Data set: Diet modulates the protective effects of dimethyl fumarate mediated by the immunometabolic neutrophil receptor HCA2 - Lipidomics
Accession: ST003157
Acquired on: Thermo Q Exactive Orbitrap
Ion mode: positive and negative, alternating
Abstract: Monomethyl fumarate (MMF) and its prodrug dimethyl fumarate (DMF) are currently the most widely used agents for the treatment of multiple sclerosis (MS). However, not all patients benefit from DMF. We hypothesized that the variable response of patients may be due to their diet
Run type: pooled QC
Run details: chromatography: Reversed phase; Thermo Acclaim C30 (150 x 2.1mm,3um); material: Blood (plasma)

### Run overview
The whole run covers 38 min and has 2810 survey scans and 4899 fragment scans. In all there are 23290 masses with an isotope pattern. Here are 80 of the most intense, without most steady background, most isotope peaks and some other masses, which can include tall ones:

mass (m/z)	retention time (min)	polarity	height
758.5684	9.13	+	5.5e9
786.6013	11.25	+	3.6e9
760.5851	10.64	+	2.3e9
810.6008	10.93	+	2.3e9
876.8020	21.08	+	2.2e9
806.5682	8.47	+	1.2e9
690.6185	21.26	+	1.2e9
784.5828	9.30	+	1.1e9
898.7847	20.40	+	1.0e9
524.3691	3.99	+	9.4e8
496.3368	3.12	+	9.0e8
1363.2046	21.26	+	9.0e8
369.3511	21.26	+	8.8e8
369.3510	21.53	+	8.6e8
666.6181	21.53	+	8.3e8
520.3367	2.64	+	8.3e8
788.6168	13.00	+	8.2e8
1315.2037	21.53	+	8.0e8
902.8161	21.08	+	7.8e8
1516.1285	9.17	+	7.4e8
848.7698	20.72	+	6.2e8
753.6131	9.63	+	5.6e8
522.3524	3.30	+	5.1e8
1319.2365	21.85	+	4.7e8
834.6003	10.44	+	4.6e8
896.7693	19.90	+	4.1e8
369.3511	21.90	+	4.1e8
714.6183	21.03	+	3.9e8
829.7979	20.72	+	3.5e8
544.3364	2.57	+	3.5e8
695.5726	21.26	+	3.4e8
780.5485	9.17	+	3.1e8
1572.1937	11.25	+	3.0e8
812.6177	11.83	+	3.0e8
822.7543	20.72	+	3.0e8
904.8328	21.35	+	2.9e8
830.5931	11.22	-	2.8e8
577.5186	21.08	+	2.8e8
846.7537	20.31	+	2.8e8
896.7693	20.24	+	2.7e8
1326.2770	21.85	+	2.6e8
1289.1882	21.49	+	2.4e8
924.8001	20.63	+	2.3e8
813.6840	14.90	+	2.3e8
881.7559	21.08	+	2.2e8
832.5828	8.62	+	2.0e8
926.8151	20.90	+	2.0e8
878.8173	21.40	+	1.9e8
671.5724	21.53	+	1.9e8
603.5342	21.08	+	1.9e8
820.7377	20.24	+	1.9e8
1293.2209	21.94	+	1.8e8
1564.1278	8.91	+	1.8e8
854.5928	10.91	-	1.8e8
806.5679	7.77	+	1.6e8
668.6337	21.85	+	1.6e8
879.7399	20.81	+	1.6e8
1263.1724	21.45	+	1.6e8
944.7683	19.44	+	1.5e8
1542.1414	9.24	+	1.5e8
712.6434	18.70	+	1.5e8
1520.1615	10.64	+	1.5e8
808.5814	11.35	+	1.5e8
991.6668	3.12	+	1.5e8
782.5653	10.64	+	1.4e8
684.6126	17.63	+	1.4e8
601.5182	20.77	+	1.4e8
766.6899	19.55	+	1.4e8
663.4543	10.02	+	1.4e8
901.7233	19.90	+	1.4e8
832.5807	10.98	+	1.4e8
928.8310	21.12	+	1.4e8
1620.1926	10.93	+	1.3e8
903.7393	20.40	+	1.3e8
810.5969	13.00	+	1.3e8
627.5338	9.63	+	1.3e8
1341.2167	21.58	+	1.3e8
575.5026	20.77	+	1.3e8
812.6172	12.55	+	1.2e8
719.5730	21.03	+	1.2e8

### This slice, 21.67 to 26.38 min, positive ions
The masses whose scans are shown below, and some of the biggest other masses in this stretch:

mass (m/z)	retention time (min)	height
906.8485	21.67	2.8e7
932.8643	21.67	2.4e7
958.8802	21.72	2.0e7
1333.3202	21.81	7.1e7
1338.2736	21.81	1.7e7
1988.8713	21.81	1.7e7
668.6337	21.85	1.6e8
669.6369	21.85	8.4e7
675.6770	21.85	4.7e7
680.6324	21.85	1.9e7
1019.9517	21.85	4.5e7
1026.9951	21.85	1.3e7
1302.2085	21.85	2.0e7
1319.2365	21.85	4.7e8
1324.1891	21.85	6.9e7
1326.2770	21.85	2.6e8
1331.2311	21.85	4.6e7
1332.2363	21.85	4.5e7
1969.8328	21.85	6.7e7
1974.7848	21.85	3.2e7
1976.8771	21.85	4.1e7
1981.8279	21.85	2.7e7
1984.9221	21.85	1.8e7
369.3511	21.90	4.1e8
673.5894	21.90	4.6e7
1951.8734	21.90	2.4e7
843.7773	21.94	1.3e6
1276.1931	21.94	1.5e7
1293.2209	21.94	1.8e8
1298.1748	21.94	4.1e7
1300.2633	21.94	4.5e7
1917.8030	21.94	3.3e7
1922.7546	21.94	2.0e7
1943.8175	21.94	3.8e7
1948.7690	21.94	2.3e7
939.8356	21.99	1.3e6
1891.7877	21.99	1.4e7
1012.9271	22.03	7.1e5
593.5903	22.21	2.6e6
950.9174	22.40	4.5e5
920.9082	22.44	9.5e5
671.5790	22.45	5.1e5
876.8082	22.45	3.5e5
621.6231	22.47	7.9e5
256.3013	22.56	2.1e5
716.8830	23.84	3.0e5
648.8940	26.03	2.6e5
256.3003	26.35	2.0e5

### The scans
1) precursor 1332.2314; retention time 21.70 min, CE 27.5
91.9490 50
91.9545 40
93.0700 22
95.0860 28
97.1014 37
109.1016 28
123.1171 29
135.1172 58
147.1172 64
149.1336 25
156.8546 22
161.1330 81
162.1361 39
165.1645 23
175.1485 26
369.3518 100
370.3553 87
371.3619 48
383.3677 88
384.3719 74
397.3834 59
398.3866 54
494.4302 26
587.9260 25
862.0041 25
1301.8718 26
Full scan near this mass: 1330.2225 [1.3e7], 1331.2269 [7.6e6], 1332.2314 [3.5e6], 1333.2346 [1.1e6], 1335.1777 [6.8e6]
No confident formula. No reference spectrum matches.

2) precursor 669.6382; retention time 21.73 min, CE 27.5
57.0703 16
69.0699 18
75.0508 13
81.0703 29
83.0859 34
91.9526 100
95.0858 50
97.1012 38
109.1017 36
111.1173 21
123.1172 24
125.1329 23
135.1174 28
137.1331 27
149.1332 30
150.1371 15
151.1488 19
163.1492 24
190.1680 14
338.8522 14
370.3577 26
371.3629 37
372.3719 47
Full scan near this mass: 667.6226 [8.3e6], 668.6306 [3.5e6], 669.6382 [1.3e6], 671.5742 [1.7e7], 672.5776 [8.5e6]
No confident formula. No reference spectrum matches.

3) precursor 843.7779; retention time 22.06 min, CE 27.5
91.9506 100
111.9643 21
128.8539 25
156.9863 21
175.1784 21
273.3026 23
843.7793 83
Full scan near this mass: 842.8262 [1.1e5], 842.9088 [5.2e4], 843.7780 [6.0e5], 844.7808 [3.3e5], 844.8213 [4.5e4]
Ion formula probably C53H104NaO5+. Another ion of the same compound would help confirm this. Some main peaks are unassigned, so the spectrum may be mixed.

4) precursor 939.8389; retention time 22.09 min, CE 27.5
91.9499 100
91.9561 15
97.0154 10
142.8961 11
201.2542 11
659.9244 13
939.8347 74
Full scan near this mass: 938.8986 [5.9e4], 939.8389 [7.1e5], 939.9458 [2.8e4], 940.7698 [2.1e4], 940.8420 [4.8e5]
The ion is C59H112NaO6+. Another ion of the same compound would help confirm this. Some main peaks are unassigned, so the spectrum may be mixed.

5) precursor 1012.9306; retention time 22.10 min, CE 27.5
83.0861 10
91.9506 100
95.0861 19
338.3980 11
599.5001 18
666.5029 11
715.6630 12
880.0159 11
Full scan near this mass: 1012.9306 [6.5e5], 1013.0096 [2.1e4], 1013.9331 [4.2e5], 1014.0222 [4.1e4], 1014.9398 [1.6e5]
The ion is C65H122NO6+. A better scan would help confirm this. Some main peaks are unassigned, so the spectrum may be mixed.

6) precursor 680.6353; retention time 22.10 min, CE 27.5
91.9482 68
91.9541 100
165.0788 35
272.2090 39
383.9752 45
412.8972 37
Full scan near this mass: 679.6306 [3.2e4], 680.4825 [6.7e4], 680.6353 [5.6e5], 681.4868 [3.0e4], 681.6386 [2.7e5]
Reads as inorganic or metal-containing ion.

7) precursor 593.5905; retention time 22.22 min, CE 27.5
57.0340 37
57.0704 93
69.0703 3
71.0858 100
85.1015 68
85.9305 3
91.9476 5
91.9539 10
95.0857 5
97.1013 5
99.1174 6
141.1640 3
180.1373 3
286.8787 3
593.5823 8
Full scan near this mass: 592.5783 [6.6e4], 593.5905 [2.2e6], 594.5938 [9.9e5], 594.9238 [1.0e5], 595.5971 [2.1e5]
Candidate ion formulas, none certain: C39H77O3+ 0.32. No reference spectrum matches.

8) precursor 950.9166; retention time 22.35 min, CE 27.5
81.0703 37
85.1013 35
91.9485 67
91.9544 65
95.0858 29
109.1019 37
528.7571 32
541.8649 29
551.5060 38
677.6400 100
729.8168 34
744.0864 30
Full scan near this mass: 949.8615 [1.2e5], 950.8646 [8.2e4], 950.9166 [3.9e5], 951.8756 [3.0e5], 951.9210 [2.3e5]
The ion is C60H120NO6+. A better scan would help confirm this.

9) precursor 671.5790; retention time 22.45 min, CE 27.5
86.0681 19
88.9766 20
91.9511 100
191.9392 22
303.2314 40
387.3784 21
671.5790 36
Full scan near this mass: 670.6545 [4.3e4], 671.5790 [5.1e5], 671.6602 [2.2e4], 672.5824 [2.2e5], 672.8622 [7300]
Ion formula probably C45H76NaO2+. Another ion of the same compound would help confirm this. Some main peaks are unassigned, so the spectrum may be mixed.

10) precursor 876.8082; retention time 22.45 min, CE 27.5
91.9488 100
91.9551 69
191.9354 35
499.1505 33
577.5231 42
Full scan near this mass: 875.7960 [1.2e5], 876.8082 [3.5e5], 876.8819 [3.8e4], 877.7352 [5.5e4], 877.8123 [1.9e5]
The ion is C55H106NO6+. A better scan would help confirm this. Some main peaks are unassigned, so the spectrum may be mixed.

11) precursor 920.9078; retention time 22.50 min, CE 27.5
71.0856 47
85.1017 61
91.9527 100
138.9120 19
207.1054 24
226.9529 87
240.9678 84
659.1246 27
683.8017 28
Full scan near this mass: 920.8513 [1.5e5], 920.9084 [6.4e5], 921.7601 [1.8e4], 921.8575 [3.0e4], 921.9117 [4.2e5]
No confident formula. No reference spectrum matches.

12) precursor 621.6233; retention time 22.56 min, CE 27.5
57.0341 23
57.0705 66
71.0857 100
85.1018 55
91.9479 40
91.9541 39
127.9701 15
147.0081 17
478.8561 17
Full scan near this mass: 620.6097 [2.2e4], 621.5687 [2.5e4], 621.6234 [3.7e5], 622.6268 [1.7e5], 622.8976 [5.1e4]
No confident formula. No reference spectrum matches.

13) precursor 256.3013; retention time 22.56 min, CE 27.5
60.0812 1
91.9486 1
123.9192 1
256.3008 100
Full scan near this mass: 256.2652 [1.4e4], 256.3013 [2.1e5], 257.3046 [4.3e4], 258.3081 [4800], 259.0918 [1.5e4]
Ion formula probably C17H38N+.

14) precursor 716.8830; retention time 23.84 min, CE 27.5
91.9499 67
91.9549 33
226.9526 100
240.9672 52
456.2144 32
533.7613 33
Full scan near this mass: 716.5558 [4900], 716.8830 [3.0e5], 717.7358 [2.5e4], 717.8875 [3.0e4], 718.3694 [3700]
Likely salt cluster ion: C11H12O20Na11+.

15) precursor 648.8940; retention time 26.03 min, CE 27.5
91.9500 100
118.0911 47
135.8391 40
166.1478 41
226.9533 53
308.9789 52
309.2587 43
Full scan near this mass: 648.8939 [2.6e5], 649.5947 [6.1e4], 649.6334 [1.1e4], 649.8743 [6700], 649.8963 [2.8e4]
Reads as inorganic or metal-containing ion.

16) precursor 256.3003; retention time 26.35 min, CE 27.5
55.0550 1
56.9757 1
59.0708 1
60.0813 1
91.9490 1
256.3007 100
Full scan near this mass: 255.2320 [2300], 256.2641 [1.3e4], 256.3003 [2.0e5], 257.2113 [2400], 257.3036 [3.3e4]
The ion is C17H38N+.

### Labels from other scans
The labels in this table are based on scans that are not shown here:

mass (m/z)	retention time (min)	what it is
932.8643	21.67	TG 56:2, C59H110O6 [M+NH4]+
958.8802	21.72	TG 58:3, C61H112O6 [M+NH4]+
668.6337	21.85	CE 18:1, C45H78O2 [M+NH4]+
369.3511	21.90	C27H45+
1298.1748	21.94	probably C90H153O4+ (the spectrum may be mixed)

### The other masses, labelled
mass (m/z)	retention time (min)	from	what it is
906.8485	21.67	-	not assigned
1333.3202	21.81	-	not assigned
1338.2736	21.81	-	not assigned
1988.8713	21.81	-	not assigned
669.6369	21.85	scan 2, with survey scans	probably an isotope peak of 668.6337
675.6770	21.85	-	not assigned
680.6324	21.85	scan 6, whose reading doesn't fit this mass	not assigned
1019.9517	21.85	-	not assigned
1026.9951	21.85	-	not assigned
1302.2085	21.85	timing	probably [2M+H]+ of the molecule that gives 668.6337 (CE 18:1)
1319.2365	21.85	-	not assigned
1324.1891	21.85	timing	probably [2M+Na]+ of the molecule that gives 668.6337 (CE 18:1)
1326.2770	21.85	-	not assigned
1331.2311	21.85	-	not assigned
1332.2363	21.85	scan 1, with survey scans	probably an isotope peak of 1331.2311
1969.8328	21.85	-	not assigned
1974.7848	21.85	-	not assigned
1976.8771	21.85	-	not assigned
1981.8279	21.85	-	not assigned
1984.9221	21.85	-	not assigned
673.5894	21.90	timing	probably [M+Na]+ of the molecule that gives 668.6337 (CE 18:1)
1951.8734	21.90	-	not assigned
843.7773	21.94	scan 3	tentatively C53H104NaO5+ (the spectrum may be mixed)
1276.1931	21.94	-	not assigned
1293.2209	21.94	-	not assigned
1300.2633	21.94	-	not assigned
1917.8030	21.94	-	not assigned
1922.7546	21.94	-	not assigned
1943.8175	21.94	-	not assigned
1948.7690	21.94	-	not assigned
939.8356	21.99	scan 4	probably C59H112NaO6+ (the spectrum may be mixed)
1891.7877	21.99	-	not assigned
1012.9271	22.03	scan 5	probably C65H122NO6+ (the spectrum may be mixed)
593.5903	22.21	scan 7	not assigned
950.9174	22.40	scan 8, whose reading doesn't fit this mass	not assigned
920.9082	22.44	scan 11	not assigned
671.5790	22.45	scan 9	tentatively C45H76NaO2+ (the spectrum may be mixed)
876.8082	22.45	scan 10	probably C55H106NO6+ (the spectrum may be mixed)
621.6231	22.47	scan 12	not assigned
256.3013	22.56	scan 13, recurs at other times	tentatively C17H38N+ (perhaps background, or a peak's tail)
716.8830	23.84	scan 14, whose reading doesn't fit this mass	not assigned
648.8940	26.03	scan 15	probably an inorganic or metal-containing ion
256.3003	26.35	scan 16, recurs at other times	probably C17H38N+ (perhaps background, or a peak's tail)

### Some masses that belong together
- At 21.85 min, 4 masses probably come from one molecule, CE 18:1 (C45H78O2): 668.6337 [M+NH4]+, 673.5894 [M+Na]+, 1302.2085 [2M+H]+ and 1324.1891 [2M+Na]+.